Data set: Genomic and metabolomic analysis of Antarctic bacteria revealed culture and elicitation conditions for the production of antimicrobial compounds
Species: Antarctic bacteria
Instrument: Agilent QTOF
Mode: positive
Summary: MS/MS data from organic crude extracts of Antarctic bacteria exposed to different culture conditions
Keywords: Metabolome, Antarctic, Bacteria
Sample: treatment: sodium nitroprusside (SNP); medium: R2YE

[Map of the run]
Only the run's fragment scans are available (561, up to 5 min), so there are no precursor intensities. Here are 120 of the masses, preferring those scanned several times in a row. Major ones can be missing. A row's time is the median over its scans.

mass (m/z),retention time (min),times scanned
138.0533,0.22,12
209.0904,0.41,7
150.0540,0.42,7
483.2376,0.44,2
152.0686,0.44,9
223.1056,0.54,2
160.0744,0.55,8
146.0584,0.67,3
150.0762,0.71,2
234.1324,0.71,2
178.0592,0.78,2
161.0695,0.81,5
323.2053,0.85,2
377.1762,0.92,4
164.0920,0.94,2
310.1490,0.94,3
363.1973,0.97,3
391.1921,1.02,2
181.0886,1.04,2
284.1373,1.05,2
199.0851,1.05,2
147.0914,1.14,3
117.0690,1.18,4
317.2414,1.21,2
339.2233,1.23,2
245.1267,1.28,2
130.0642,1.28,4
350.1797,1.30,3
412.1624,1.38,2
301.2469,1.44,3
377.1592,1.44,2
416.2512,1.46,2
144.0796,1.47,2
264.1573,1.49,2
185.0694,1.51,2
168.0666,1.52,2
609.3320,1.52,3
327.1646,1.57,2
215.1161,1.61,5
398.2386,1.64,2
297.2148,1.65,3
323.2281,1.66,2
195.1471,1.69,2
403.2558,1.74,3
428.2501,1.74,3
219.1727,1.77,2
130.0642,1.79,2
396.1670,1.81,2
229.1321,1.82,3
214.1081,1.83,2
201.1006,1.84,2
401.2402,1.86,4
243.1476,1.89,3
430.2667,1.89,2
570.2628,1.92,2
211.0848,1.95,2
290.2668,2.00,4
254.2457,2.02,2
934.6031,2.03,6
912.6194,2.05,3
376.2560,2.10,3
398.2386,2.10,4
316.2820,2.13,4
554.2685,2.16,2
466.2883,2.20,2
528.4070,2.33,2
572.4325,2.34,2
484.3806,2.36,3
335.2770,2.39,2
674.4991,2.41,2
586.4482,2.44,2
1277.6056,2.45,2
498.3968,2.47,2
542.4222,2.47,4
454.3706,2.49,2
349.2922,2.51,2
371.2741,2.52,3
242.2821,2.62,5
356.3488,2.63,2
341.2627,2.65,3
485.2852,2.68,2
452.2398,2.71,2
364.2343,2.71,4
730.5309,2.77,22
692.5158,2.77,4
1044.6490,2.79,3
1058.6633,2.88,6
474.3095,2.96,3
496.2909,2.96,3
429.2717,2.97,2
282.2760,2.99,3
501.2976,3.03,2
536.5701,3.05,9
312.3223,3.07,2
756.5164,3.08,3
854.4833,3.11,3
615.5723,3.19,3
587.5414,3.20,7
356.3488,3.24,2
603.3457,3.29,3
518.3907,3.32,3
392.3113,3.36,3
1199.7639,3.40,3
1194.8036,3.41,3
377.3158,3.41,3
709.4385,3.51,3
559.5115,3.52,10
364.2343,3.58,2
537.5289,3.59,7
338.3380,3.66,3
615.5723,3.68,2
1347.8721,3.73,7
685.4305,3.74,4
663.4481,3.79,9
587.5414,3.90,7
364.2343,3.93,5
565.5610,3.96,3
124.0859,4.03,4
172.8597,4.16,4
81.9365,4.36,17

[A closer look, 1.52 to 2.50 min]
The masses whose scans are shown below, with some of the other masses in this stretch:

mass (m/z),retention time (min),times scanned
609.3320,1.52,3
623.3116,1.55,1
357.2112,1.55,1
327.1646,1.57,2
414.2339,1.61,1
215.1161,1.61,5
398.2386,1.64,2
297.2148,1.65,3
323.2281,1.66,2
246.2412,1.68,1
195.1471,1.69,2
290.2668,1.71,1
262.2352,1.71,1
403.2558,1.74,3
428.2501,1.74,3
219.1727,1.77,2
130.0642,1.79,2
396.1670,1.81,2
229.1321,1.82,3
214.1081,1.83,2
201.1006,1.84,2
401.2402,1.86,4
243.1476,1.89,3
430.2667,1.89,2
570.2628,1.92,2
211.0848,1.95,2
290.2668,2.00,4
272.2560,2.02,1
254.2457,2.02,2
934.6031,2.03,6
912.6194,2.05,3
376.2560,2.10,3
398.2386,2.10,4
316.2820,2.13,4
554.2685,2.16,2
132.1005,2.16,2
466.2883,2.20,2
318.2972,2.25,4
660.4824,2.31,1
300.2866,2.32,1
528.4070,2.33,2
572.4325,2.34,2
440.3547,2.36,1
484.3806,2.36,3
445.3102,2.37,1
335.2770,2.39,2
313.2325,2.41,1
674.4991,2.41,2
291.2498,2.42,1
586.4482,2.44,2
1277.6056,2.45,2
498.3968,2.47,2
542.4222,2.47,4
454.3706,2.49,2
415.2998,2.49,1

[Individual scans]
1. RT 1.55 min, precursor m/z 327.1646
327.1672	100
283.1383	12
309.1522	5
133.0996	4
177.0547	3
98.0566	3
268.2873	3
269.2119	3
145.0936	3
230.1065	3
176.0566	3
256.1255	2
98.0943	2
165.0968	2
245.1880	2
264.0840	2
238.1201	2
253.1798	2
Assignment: Precursor loses H2O to 309.1522. Candidate ion formulas, none certain: C14H23N4O5+ 0.20. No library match.

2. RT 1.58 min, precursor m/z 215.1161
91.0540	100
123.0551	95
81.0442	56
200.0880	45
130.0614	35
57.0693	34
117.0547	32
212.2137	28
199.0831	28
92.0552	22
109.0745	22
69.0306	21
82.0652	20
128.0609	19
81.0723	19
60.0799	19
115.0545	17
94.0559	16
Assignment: C13H15N2O+; most likely C13H14N2O as [M+H]+. No structure assigned. This scan alone may not settle the call.
Assigned peaks: m/z 123.0551 C6H7N2O+ (loss of C7H8); m/z 115.0545 C9H7+; m/z 109.0745 C6H9N2+; m/z 91.0540 C7H7+; m/z 82.0652 C5H8N+; m/z 81.0442 C4H5N2+; m/z 60.0799 C3H10N+; m/z 57.0693 C4H9+

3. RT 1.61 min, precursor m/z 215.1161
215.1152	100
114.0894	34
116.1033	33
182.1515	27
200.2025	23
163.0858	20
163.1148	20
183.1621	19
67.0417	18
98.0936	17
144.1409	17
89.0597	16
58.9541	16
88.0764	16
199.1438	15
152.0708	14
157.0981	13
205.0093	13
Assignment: Best ion formula, uncertain: C13H15N2O+. This scan alone may not settle the call. Some main peaks are unassigned, so the spectrum may be mixed.

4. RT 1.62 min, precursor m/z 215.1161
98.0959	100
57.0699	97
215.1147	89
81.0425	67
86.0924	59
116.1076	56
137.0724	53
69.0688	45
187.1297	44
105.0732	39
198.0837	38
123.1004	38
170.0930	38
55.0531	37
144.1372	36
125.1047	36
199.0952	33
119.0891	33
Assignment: By mass alone: 98.0959 C6H12N+, 69.0688 C5H9+, 57.0699 C4H9+, 55.0531 C4H7+. Formula: undetermined. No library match.

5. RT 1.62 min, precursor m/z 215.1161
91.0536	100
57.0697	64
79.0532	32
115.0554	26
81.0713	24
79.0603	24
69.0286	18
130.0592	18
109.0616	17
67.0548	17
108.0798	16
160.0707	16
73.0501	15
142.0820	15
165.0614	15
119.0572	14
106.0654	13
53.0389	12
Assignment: C13H15N2O+; most likely C13H14N2O as [M+H]+. No structure assigned. This scan alone may not settle the call.
Assigned peaks: m/z 115.0554 C9H7+; m/z 108.0798 C7H10N+; m/z 106.0654 C7H8N+; m/z 91.0536 C7H7+; m/z 79.0532 C6H7+; m/z 67.0548 C5H7+; m/z 57.0697 C4H9+; m/z 53.0389 C4H5+

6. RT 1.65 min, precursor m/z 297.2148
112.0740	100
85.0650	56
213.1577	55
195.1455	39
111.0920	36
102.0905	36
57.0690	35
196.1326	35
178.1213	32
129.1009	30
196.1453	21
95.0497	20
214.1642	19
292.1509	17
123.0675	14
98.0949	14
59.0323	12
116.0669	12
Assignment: Best ion formula, uncertain: C16H29N2O3+. This scan alone may not settle the call.
Assigned peaks: m/z 213.1577 C11H21N2O2+ (loss of C5H8O); m/z 196.1326 C11H18NO2+; m/z 178.1213 C11H16NO+; m/z 129.1009 C6H13N2O+; m/z 112.0740 C6H10NO+; m/z 111.0920 C6H11N2+; m/z 102.0905 C5H12NO+; m/z 98.0949 C6H12N+; m/z 95.0497 C6H7O+; m/z 85.0650 C5H9O+; m/z 57.0690 C4H9+

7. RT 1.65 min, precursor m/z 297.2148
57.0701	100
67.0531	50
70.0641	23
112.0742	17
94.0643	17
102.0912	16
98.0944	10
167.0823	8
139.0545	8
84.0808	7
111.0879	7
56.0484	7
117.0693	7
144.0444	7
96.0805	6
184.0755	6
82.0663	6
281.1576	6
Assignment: The ion is C16H29N2O3+. This scan alone may not settle the call.
Assigned peaks: m/z 167.0823 C8H11N2O2+; m/z 144.0444 C9H6NO+; m/z 139.0545 C11H7+; m/z 117.0693 C9H9+; m/z 112.0742 C6H10NO+; m/z 102.0912 C5H12NO+; m/z 96.0805 C6H10N+; m/z 94.0643 C6H8N+; m/z 84.0808 C5H10N+; m/z 82.0663 C5H8N+; m/z 70.0641 C4H8N+; m/z 67.0531 C5H7+; m/z 57.0701 C4H9+; m/z 56.0484 C3H6N+

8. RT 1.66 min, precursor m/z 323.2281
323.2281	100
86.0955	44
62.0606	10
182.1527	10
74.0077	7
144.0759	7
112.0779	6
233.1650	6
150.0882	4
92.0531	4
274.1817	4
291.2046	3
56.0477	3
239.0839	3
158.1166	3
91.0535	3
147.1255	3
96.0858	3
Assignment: By mass alone: 86.0955 C5H12N+, 62.0606 C2H8NO+, 56.0477 C3H6N+. Formula: undetermined. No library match.

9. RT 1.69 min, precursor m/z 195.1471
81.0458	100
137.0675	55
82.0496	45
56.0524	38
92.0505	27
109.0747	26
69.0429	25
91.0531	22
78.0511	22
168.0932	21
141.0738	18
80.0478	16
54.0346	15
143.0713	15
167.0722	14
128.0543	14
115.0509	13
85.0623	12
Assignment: The ion is C11H19N2O+. This scan alone may not settle the call. Some main peaks are unassigned, so the spectrum may be mixed.

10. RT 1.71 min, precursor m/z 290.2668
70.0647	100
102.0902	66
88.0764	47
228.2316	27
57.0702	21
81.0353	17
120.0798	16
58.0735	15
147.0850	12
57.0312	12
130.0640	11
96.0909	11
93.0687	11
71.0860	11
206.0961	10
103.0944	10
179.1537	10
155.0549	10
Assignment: Best ion formula, uncertain: C16H36NO3+.
Assigned peaks: m/z 228.2316 C14H30NO+ (loss of C2H6O2); m/z 102.0902 C5H12NO+; m/z 93.0687 C7H9+; m/z 88.0764 C4H10NO+; m/z 71.0860 C5H11+; m/z 70.0647 C4H8N+; m/z 57.0702 C4H9+
Ranked candidates for C16H35NO3 [M+H]+: 0.22 2-[decyl-[2-(2-hydroxyethoxy)ethyl]amino]ethanol, CCCCCCCCCCN(CCO)CCOCCO; 0.78 none of these

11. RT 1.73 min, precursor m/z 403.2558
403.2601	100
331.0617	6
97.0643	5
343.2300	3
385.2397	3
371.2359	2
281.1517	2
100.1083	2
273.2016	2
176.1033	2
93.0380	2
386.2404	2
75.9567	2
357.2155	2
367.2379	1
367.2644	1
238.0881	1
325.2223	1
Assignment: Precursor loses 2 H2O to 367.2379, C2H6O to 357.2155. Formula: undetermined. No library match.

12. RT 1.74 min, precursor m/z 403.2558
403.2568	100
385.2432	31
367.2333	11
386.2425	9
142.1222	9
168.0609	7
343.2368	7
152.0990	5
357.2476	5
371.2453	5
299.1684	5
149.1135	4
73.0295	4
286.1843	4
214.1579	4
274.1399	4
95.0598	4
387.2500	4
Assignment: Precursor loses H2O to 385.2432, 2 H2O to 367.2333, C2H4O2 to 343.2368. By mass alone: 73.0295 C3H5O2+. Formula: undetermined. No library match.

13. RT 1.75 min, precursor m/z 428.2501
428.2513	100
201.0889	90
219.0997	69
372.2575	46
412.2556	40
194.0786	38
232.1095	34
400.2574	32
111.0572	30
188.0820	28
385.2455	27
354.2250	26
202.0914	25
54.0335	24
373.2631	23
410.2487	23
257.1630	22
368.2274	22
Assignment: Precursor loses CO to 400.2574, HNCO to 385.2455, C2H4O2 to 368.2274. By mass alone: 54.0335 C3H4N+. Formula: undetermined. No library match.

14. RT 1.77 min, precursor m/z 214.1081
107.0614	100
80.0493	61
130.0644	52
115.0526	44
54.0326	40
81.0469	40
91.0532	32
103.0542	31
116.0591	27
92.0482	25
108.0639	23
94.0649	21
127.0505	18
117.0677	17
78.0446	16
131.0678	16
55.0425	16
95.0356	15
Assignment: By mass alone: 94.0649 C6H8N+, 54.0326 C3H4N+. Formula: undetermined. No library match.

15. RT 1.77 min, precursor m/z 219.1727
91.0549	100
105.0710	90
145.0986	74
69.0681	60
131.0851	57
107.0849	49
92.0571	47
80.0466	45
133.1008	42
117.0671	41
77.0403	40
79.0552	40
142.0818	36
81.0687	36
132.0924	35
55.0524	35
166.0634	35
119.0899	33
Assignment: The ion is C15H23O+. Some main peaks are unassigned, so the spectrum may be mixed.

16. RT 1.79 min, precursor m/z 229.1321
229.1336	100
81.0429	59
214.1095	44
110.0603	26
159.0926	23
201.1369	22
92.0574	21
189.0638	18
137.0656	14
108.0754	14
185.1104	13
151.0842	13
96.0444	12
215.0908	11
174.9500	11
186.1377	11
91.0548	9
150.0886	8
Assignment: C14H17N2O+; most likely C14H16N2O as [M+H]+. No structure assigned.
Assigned peaks: m/z 229.1336 C14H17N2O+ precursor; m/z 201.1369 C13H17N2+ (loss of CO); m/z 159.0926 C10H11N2+ (loss of C4H6O); m/z 110.0603 C6H8NO+; m/z 96.0444 C5H6NO+; m/z 91.0548 C7H7+; m/z 81.0429 C4H5N2+

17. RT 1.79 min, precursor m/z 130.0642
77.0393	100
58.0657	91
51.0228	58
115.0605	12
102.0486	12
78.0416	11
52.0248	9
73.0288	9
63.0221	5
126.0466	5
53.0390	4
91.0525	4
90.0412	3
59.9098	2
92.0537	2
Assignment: The ion is C9H8N+.
Assigned peaks: m/z 91.0525 C7H7+ (loss of C2HN); m/z 77.0393 C6H5+ (loss of C3H3N); m/z 63.0221 C5H3+ (loss of C4H5N); m/z 53.0390 C4H5+ (loss of C5H3N); m/z 51.0228 C4H3+ (loss of C5H5N)

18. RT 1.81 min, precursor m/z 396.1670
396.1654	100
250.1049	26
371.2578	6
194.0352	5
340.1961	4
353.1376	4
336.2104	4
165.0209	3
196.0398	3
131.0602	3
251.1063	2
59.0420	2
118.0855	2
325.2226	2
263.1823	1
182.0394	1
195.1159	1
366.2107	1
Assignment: Best ion formula, uncertain: C17H26N5O4S+. This scan alone may not settle the call.
Assigned peaks: m/z 396.1654 C17H26N5O4S+ precursor; m/z 131.0602 C8H7N2+; m/z 118.0855 C5H12NO2+

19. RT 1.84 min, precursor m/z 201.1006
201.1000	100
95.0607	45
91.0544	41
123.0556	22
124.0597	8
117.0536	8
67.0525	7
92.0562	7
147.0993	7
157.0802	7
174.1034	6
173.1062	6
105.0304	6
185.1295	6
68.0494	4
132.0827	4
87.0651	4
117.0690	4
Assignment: C12H13N2O+; most likely C12H12N2O as [M+H]+. No structure assigned.
Assigned peaks: m/z 201.1000 C12H13N2O+ precursor; m/z 173.1062 C11H13N2+ (loss of CO); m/z 123.0556 C6H7N2O+ (loss of C6H6); m/z 117.0690 C9H9+ (loss of C3H4N2O); m/z 95.0607 C5H7N2+; m/z 91.0544 C7H7+; m/z 68.0494 C4H6N+; m/z 67.0525 C5H7+

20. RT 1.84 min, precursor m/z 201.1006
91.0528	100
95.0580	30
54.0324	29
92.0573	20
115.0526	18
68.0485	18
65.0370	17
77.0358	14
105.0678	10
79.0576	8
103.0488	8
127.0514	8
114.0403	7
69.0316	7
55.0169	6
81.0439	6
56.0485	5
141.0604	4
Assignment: C12H13N2O+; most likely C12H12N2O as [M+H]+. No structure assigned.
Assigned peaks: m/z 115.0526 C9H7+ (loss of C3H6N2O); m/z 91.0528 C7H7+; m/z 81.0439 C4H5N2+; m/z 69.0316 C4H5O+; m/z 68.0485 C4H6N+; m/z 65.0370 C5H5+; m/z 56.0485 C3H6N+; m/z 55.0169 C3H3O+; m/z 54.0324 C3H4N+

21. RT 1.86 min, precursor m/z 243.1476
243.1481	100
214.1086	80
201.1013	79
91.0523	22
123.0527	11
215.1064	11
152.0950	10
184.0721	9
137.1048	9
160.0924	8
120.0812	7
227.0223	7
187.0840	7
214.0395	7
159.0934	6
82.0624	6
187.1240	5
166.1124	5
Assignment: C15H19N2O+; most likely C15H18N2O as [M+H]+. No structure assigned. This scan alone may not settle the call.
Assigned peaks: m/z 243.1481 C15H19N2O+ precursor; m/z 201.1013 C12H13N2O+ (loss of C3H6); m/z 187.1240 C12H15N2+ (loss of C3H4O); m/z 120.0812 C8H10N+; m/z 91.0523 C7H7+
Ranked candidates for C15H18N2O [M+H]+: 0.10 6-benzyl-3-(2-methylpropyl)-1H-pyrazin-2-one, CC(C)Cc1ncc(Cc2ccccc2)[nH]c1=O (in silico); 0.90 none of these

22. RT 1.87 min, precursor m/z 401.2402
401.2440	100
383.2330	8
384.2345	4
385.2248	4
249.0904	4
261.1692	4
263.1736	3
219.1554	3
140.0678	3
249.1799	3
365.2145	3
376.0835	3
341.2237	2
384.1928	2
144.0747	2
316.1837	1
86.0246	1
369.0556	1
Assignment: By mass alone: 144.0747 C5H10N3O2+, 86.0246 C3H4NO2+. Formula: undetermined. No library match.

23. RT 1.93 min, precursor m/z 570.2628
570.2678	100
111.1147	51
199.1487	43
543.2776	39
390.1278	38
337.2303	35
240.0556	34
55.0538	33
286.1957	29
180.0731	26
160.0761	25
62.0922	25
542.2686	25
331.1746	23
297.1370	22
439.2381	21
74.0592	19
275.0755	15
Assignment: Precursor loses CO to 542.2686. By mass alone: 74.0592 C3H8NO+, 55.0538 C4H7+. Formula: undetermined. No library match.

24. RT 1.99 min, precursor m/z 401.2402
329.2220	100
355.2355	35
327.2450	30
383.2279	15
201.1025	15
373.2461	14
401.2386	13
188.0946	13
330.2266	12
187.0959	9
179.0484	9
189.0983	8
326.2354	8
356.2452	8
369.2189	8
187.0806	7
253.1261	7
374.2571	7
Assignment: Best ion formula, uncertain: C23H33N2O4+.
Assigned peaks: m/z 401.2386 C23H33N2O4+ precursor; m/z 383.2279 C23H31N2O3+ (loss of H2O); m/z 373.2461 C22H33N2O3+ (loss of CO); m/z 369.2189 C22H29N2O3+ (loss of CH4O); m/z 355.2355 C22H31N2O2+ (loss of CH2O2); m/z 329.2220 C20H29N2O2+ (loss of C3H4O2); m/z 327.2450 C21H31N2O+ (loss of C2H2O3); m/z 201.1025 C12H13N2O+; m/z 187.0959 C9H15O4+; m/z 179.0484 C13H7O+

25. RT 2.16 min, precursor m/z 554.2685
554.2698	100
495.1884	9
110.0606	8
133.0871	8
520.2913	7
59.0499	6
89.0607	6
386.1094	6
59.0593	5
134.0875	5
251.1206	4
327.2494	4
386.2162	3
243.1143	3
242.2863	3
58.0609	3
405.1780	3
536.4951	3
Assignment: By mass alone: 89.0607 C4H9O2+, 59.0593 C2H7N2+, 59.0499 C3H7O+. Formula: undetermined. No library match.

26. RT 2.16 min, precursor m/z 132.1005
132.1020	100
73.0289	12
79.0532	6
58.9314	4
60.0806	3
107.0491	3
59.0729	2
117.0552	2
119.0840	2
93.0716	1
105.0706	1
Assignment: The ion is C6H14NO2+.
Assigned peaks: m/z 132.1020 C6H14NO2+ precursor; m/z 79.0532 C6H7+ (loss of 2 H2O + NH3); m/z 73.0289 C3H5O2+ (loss of C3H9N); m/z 60.0806 C3H10N+ (loss of C3H4O2)
Ranked candidates: 0.09 (2-hydroxy-3-oxopropyl)-trimethylazanium, C[N+](C)(C)CC(O)C=O as [M]+; 0.07 Beta-alanine betaine, C[N+](C)(C)CCC(=O)[O-] as [M+H]+; 0.84 none of these

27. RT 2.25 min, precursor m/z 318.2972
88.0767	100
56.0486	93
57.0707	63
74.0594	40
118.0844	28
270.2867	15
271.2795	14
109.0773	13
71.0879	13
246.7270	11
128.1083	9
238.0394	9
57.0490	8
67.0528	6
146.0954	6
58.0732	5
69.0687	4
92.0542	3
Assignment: The ion is C18H40NO3+.
Assigned peaks: m/z 118.0844 C5H12NO2+; m/z 88.0767 C4H10NO+; m/z 74.0594 C3H8NO+; m/z 67.0528 C5H7+; m/z 57.0707 C4H9+; m/z 56.0486 C3H6N+

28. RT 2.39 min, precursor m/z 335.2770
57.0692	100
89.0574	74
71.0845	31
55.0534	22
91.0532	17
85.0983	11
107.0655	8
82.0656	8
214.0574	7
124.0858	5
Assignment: C18H39O5+; most likely C18H38O5 as [M+H]+. No structure assigned. Likely class: Organooxygen compounds.
Assigned peaks: m/z 91.0532 C7H7+; m/z 71.0845 C5H11+; m/z 57.0692 C4H9+; m/z 55.0534 C4H7+
Ranked candidates for C18H38O5 [M+H]+: 0.46 2-[2-[2-(2-decoxyethoxy)ethoxy]ethoxy]ethanol, CCCCCCCCCCOCCOCCOCCOCCO; 0.06 2-[2-[2-[2-(3-methylnonoxy)ethoxy]ethoxy]ethoxy]ethanol, CCCCCCC(C)CCOCCOCCOCCOCCO; 0.48 none of these

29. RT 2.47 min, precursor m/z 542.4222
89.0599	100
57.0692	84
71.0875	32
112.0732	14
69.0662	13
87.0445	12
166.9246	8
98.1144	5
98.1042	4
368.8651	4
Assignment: C27H60NO9+; most likely C27H56O9 as [M+NH4]+. No structure assigned.
Assigned peaks: m/z 89.0599 C4H9O2+; m/z 87.0445 C4H7O2+; m/z 57.0692 C4H9+
Ranked candidates for C27H56O9 [M+NH4]+: 0.50 CCCCCCCCCCCOCCOCCOCCOCCOCCOCCOCCOCCO; 0.50 none of these

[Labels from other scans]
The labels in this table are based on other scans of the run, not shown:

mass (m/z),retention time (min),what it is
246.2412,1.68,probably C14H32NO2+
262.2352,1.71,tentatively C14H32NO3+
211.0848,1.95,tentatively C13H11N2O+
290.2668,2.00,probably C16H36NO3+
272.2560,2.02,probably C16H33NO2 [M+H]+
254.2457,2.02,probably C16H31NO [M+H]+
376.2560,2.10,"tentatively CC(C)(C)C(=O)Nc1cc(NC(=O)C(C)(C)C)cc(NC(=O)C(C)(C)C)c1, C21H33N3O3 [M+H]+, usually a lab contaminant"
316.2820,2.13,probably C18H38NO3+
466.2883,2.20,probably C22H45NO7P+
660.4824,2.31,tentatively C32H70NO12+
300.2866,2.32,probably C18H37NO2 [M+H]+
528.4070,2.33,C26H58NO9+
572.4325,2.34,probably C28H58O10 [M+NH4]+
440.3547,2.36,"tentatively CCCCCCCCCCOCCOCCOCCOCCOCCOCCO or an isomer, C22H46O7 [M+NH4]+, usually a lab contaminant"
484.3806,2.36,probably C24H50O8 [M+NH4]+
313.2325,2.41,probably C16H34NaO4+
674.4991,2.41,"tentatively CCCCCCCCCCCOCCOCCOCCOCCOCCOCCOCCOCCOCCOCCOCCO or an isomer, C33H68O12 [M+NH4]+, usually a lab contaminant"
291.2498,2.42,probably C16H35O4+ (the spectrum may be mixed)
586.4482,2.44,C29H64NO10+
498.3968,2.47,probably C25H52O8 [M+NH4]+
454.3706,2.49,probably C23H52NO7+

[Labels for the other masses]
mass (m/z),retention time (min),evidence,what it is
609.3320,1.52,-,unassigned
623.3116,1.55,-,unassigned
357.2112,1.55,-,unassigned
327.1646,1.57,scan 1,unassigned
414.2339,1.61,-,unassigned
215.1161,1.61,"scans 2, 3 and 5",probably C13H14N2O [M+H]+
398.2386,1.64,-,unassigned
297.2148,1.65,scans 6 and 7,tentatively C16H29N2O3+
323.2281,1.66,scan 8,unassigned
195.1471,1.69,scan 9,probably C11H19N2O+ (the spectrum may be mixed)
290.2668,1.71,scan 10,tentatively C16H36NO3+
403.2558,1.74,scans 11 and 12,unassigned
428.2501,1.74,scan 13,unassigned
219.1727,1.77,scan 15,probably C15H23O+ (the spectrum may be mixed)
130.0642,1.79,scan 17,C9H8N+
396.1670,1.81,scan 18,tentatively C17H26N5O4S+
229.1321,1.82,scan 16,probably C14H16N2O [M+H]+
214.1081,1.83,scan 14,unassigned
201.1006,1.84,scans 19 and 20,probably C12H12N2O [M+H]+
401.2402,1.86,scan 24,tentatively C23H33N2O4+
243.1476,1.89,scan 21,probably C15H18N2O [M+H]+
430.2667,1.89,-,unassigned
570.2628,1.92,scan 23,unassigned
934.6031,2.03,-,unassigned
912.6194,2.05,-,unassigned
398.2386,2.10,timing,"probably [M+Na]+ of the molecule that gives 376.2560 (C21H33N3O3), usually a lab contaminant"
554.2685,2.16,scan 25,unassigned
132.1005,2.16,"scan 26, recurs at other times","C6H14NO2+ (perhaps background, or a peak's tail)"
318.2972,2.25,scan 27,C18H40NO3+
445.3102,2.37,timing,"probably [M+Na]+ of the molecule that gives 440.3547 (tentatively CCCCCCCCCCOCCOCCOCCOCCOCCOCCO or an isomer), usually a lab contaminant"
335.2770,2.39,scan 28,probably C18H38O5 [M+H]+
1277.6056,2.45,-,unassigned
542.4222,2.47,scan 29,probably C27H56O9 [M+NH4]+
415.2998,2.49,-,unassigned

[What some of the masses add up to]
- At 2.10 min, 2 masses probably come from one molecule, tentatively CC(C)(C)C(=O)Nc1cc(NC(=O)C(C)(C)C)cc(NC(=O)C(C)(C)C)c1 (C21H33N3O3), usually a lab contaminant: 376.2560 [M+H]+ and 398.2386 [M+Na]+.
- At 2.36 min, 2 masses probably come from one molecule, tentatively CCCCCCCCCCOCCOCCOCCOCCOCCOCCO or an isomer (C22H46O7), usually a lab contaminant: 440.3547 [M+NH4]+ and 445.3102 [M+Na]+.